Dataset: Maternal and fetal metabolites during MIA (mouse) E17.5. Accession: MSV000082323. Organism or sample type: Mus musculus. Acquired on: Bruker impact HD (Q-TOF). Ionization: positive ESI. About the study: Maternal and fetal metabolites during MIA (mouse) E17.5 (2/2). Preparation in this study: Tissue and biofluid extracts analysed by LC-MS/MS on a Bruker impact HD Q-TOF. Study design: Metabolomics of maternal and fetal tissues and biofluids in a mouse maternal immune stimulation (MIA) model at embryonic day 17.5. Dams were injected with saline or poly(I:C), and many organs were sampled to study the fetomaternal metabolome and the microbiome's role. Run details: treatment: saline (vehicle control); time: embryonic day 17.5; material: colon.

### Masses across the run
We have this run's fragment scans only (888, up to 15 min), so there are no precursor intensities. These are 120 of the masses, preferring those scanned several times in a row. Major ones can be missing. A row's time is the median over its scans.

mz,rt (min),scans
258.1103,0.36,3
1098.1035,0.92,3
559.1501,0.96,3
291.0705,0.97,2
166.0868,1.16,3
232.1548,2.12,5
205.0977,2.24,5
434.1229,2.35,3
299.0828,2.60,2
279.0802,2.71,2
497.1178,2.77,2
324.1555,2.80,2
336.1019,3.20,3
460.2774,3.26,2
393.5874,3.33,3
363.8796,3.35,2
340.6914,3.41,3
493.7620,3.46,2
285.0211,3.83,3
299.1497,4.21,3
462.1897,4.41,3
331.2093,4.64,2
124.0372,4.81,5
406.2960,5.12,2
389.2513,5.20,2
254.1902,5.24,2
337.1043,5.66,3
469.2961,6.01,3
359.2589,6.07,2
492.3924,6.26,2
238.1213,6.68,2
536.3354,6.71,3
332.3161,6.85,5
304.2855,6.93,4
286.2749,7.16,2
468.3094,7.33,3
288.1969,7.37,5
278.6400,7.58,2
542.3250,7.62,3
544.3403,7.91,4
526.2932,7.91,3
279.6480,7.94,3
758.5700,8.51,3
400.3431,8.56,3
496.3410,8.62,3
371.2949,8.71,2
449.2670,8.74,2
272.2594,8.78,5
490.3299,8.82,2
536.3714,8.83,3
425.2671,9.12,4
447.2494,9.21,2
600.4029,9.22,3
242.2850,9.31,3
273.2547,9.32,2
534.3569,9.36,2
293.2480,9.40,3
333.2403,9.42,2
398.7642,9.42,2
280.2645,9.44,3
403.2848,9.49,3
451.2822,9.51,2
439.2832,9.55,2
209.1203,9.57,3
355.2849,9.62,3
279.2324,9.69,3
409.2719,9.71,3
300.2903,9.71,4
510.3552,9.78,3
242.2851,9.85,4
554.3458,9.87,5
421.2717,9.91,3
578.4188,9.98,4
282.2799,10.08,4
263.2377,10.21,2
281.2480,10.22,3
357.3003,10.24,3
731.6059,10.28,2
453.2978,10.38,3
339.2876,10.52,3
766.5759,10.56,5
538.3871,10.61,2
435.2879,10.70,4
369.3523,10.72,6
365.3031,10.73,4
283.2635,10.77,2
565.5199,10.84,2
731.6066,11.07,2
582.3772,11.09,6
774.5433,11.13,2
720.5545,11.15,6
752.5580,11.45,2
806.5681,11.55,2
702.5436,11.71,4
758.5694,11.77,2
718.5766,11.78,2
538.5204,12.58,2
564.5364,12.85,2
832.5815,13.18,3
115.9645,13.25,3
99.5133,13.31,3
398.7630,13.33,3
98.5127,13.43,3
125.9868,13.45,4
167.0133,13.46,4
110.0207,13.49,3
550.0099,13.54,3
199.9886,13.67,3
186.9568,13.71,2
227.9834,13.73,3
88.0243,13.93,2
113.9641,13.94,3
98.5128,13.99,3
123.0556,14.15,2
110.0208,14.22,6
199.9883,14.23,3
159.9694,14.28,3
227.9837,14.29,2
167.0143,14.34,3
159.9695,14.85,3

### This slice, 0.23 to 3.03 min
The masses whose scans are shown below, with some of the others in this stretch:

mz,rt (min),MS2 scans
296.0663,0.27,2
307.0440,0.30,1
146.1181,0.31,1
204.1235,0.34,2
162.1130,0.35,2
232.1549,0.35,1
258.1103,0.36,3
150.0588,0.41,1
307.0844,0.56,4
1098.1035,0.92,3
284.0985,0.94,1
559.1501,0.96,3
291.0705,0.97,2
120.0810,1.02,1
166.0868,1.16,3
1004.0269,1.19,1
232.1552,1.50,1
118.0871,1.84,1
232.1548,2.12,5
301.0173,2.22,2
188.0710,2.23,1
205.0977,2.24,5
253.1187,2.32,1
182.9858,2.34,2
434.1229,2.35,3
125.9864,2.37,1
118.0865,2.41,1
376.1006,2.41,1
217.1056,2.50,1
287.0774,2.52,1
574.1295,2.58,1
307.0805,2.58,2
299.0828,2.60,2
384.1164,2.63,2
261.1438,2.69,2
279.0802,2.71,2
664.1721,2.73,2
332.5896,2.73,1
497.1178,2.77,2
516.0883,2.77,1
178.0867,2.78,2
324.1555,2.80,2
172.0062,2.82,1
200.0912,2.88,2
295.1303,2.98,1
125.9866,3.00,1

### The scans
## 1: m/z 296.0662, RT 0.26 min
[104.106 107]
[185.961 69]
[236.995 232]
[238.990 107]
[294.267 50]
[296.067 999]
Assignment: Ion formula probably C8H20KNO6P+. A better scan would help confirm this.

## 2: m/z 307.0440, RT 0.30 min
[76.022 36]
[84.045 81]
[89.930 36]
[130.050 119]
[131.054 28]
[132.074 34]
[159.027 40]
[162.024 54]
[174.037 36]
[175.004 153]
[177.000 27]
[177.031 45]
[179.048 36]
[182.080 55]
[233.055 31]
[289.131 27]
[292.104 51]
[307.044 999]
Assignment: Small ions: 130.050 C5H8NO3+, 84.045 C4H6NO+. Often a marker: 84.045 (glutamate or glutamine fragment); isomers are possible.

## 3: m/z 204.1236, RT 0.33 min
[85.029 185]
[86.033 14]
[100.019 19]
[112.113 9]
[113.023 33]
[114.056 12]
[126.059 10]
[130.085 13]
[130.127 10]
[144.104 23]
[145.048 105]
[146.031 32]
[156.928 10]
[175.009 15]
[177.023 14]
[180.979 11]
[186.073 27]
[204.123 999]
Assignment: The ion is C9H18NO4+. A better scan would help confirm this.

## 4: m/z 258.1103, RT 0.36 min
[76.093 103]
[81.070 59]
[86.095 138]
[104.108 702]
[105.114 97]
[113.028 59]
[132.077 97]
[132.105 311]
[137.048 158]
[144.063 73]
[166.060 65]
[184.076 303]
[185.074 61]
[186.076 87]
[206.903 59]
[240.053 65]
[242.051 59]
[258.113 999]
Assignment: Ion formula probably C8H21NO6P+. A better scan would help confirm this.

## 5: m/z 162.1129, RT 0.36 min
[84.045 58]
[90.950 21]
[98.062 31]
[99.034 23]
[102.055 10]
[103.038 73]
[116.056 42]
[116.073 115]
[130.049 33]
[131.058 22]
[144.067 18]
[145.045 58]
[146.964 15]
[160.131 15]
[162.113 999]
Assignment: Ion formula probably C7H16NO3+. This ion alone may not settle the call.

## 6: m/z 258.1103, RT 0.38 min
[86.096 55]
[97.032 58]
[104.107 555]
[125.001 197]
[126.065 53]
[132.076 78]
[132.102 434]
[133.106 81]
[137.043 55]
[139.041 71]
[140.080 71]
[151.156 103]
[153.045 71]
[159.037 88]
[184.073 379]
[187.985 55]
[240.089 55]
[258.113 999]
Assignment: Small ions: 104.107 C5H14NO+, 86.096 C5H12N+. Often a marker: 104.107 (choline); isomers are possible.

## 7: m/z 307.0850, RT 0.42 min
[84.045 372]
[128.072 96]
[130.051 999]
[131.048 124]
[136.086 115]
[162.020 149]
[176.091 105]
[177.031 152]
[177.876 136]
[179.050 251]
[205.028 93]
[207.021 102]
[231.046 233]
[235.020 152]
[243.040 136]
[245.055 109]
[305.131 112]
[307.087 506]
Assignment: Small ions: 84.045 C4H6NO+. Often a marker: 84.045 (glutamate or glutamine fragment); isomers are possible.

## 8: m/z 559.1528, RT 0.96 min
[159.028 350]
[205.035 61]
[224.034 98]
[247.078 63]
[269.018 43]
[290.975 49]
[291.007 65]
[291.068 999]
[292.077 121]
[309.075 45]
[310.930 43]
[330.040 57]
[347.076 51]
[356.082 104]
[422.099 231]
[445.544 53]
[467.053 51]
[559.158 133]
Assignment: Ion formula probably C20H24N8NaO10+. A better scan would help confirm this.
Assigned peaks: 559.158 = C20H24N8NaO10+ precursor | 422.099 = C19H14N6O6+•

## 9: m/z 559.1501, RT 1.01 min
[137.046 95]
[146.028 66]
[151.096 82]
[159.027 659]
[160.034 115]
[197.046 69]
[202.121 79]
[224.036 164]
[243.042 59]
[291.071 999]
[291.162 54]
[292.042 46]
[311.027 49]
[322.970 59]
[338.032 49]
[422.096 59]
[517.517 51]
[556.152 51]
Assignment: Ion formula probably C20H24N8NaO10+. A better scan would help confirm this.
Assigned peaks: 292.042 = C8H10N3O9+ | 291.162 = C18H19N4+ | 202.121 = C11H17NNaO+ | 197.046 = C9H9O5+ | 151.096 = C5H12N4Na+

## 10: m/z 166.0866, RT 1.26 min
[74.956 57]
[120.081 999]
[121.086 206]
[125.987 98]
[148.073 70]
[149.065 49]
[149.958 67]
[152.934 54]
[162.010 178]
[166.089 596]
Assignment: Losses from the precursor: CH2O2 to 120.081. Small ions: 120.081 C8H10N+. Often a marker: 120.081 (phenylalanine immonium); isomers are possible. Formula candidates: C9H12NO2+, score 0.76. If right, neutral C9H11NO2, [M+H]+.

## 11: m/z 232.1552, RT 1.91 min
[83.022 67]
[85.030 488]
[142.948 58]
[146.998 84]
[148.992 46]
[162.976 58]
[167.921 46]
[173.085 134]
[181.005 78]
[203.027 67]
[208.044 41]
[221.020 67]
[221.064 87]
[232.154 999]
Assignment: The ion is C11H22NO4+. A better scan would help confirm this.

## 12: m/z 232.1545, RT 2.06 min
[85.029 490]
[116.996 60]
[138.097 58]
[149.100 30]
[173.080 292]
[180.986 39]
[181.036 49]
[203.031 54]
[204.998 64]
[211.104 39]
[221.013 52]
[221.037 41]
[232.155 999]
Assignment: The ion is C11H22NO4+.

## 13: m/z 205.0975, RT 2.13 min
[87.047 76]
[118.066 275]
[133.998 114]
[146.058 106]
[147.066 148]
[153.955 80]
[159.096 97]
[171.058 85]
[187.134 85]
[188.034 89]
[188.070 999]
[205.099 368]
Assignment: The ion is C11H13N2O2+. A better scan would help confirm this.

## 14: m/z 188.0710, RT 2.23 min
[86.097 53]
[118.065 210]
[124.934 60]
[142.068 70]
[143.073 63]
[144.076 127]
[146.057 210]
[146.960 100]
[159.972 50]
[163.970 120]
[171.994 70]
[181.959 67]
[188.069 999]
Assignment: Small ions: 118.065 C8H8N+.

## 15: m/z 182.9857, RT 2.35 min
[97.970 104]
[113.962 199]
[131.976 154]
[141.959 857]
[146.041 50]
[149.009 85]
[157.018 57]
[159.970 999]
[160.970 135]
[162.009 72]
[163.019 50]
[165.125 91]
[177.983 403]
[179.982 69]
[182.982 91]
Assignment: Likely inorganic or metal-containing ion.

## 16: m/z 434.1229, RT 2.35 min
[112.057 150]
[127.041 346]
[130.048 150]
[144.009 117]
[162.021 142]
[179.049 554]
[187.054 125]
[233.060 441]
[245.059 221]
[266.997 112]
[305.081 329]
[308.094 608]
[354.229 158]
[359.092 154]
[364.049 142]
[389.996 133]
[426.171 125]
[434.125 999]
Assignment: Losses from the precursor: C2H5NO2 to 359.092, C5H7NO3 to 305.081.

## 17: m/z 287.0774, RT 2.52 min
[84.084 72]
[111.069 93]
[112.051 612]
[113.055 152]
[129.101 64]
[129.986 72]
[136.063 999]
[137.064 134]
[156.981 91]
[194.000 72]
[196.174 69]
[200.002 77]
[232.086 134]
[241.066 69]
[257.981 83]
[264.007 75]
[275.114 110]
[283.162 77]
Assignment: Small ions: 136.063 C5H6N5+, 112.051 C4H6N3O+. Often a marker: 136.063 (protonated adenine); isomers are possible.

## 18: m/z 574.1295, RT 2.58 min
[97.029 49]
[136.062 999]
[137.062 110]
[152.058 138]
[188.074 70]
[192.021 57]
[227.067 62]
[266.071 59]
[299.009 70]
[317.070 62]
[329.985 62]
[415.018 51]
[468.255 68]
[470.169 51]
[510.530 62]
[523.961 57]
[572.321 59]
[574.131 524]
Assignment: Tentatively Nc1ncnc2c1ncn2C1OC(CO)C(OP(=O)(O)OCC2OC(n3ccc(=O)[nH]c3=O)C(O)C2O)C1O or a related isomer (C19H24N7O12P, [M+H]+).
Assigned peaks: 574.131 = C19H25N7O12P+ precursor | 227.067 = C9H11N2O5+ | 152.058 = C5H6N5O+ | 136.062 = C5H6N5+ | 97.029 = C5H5O2+
Possible structures for C19H24N7O12P [M+H]+ (probability): Nc1ncnc2c1ncn2C1OC(CO)C(OP(=O)(O)OCC2OC(n3ccc(=O)[nH]c3=O)C(O)C2O)C1O (0.37) | Uridylyladenosine, Nc1ncnc2c1ncn2C1OC(COP(=O)(O)OC2C(CO)OC(n3ccc(=O)[nH]c3=O)C2O)C(O)C1O (0.09) | Nc1ncnc2c1ncn2C1OC(CC(OP(=O)(O)O)C2OC(n3ccc(=O)[nH]c3=O)C(O)C2O)C(O)C1O (0.06) | Nc1ncnc2c1ncn2C1OC(COCC2OC(n3ccc(=O)[nH]c3=O)C(O)C2O)C(O)C1OP(=O)(O)O (0.04) | Nc1ncnc2c1ncn2C1OC(CC2(CO)OC(n3ccc(=O)[nH]c3=O)C(O)C2OP(=O)(O)O)C(O)C1O (0.04) | other (0.40)

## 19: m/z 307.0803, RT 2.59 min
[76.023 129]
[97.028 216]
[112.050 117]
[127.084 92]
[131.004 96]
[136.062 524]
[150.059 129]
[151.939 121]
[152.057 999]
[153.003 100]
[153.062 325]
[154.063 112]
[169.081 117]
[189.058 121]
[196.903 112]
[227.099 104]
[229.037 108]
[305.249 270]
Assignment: Small ions: 112.050 C4H6N3O+.

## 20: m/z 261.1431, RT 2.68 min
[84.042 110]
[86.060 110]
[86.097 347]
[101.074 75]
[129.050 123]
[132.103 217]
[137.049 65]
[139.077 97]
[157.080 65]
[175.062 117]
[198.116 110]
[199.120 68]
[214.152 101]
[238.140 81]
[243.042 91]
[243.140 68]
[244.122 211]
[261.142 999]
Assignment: Small ions: 86.097 C5H12N+, 86.060 C4H8NO+. Often a marker: 86.097 (leucine or isoleucine immonium); isomers are possible.

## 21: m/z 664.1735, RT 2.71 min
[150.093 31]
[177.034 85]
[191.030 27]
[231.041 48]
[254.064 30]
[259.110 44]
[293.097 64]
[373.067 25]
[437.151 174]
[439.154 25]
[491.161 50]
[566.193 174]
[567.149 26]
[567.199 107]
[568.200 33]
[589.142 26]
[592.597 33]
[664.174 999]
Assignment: Losses from the precursor: C2H5NO2 to 589.142.

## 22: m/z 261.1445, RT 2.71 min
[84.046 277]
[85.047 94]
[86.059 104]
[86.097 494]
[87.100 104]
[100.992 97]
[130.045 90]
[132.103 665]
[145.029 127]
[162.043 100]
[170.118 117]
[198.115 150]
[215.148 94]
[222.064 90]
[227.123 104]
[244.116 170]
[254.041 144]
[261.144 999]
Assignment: Losses from the precursor: C5H7NO3 to 132.103. Small ions: 170.118 C9H16NO2+, 132.103 C6H14NO2+, 86.097 C5H12N+. Often a marker: 86.097 (leucine or isoleucine immonium); isomers are possible.

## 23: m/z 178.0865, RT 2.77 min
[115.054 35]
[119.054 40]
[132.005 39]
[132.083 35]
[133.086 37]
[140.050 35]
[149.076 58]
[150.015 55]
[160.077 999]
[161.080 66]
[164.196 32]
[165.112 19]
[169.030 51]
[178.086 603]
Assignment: Likely formula C10H11NO2 ([M+H]+, ion C10H12NO2+). A better scan would help confirm this.
Assigned peaks: 178.086 = C10H12NO2+ precursor | 160.077 = C10H10NO+ (H2O lost)
Possible structures for C10H11NO2 [M+H]+ (probability): 5-Hydroxytryptophol, OCCc1c[nH]c2ccc(O)cc12 (0.18) | other (0.82)

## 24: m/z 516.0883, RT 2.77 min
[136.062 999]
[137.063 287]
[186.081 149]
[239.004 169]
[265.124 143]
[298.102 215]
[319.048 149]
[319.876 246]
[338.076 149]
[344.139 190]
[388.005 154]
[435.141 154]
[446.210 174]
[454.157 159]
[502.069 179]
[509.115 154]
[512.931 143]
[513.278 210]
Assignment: Small ions: 136.062 C5H6N5+. Often a marker: 136.062 (protonated adenine); isomers are possible.

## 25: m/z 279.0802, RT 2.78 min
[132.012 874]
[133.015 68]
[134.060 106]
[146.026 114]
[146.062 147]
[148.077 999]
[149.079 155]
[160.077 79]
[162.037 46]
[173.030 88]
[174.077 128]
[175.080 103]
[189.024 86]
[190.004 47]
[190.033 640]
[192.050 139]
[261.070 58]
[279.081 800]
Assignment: Tentatively O=C(O)C1CSC(Cc2c[nH]c3ccc(O)cc23)N1 (C13H14N2O3S, [M+H]+).
Assigned peaks: 279.081 = C13H15N2O3S+ precursor | 261.070 = C13H13N2O2S+ (H2O lost) | 190.033 = C10H8NOS+ (C3H7NO2 lost) | 162.037 = C9H8NS+ (C4H7NO3 lost) | 160.077 = C10H10NO+ (C3H5NO2S lost) | 148.077 = C9H10NO+ (C4H5NO2S lost) | 146.062 = C9H8NO+ (C4H7NO2S lost) | 134.060 = C8H8NO+ (C5H7NO2S lost) | 132.012 = C4H6NO2S+ (C9H9NO lost)
Possible structures for C13H14N2O3S [M+H]+ (probability): O=C(O)C1CSC(Cc2c[nH]c3ccc(O)cc23)N1 (0.66) | other (0.34)

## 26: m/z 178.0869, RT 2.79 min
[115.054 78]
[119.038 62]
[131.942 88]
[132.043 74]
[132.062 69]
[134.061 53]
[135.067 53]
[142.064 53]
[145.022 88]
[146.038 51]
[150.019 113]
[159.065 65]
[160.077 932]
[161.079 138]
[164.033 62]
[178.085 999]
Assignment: Losses from the precursor: H2O to 160.077. Formula candidates: C10H12NO2+, score 0.74. If right, neutral C10H11NO2, [M+H]+. Assuming C10H12NO2+: fragment formulas: 160.077 C10H10NO+, 134.061 C8H8NO+, 115.054 C9H7+.

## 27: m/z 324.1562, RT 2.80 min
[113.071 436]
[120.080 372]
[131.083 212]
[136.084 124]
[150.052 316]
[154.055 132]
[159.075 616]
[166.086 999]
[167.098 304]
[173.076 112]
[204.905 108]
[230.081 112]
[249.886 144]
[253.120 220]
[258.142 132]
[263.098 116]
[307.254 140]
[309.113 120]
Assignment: Likely formula C15H21N3O5 ([M+H]+, ion C15H22N3O5+).

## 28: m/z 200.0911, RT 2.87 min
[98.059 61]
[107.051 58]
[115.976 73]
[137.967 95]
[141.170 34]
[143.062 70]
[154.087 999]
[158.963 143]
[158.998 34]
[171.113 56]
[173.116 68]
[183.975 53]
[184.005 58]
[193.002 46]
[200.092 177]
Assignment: Small ions: 154.087 C8H12NO2+.

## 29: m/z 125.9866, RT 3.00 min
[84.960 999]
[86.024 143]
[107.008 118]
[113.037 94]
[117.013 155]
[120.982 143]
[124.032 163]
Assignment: Reads as calcium adduct ion (CaC3H4NO2+). A better scan would help confirm this.

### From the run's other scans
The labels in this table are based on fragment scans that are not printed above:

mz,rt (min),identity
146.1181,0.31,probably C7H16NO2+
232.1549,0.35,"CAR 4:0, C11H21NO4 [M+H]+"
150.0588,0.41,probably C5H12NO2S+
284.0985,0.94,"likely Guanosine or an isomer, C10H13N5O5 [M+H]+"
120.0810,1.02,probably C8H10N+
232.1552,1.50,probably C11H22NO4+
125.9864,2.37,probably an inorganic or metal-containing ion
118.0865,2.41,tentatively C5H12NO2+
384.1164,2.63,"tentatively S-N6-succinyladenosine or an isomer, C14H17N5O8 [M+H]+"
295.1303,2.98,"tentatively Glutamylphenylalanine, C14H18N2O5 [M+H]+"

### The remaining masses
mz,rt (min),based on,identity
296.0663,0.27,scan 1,tentatively C8H20KNO6P+
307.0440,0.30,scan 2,unknown
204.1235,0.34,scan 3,probably C9H18NO4+
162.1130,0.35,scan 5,tentatively C7H16NO3+
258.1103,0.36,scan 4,tentatively C8H21NO6P+
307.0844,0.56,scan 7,unknown
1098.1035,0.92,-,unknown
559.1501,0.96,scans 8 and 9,tentatively C20H24N8NaO10+
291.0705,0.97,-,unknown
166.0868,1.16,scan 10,unknown
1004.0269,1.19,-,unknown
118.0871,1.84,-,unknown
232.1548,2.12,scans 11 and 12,probably C11H22NO4+
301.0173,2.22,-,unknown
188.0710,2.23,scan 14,unknown
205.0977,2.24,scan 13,probably C11H13N2O2+
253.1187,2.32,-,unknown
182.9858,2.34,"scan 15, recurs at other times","probably an inorganic or metal-containing ion (perhaps background, or a peak's tail)"
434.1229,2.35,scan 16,unknown
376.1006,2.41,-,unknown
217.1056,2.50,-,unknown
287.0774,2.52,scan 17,unknown
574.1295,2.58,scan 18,"tentatively Nc1ncnc2c1ncn2C1OC(CO)C(OP(=O)(O)OCC2OC(n3ccc(=O)[nH]c3=O)C(O)C2O)C1O or an isomer, C19H24N7O12P [M+H]+"
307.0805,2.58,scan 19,unknown
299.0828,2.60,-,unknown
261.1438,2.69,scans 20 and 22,unknown
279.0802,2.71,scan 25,"tentatively O=C(O)C1CSC(Cc2c[nH]c3ccc(O)cc23)N1, C13H14N2O3S [M+H]+"
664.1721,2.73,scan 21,unknown
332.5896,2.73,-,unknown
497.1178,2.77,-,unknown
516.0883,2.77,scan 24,unknown
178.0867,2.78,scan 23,probably C10H11NO2 [M+H]+
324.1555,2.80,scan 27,probably C15H21N3O5 [M+H]+
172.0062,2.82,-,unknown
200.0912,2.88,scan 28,unknown
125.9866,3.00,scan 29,probably a calcium adduct ion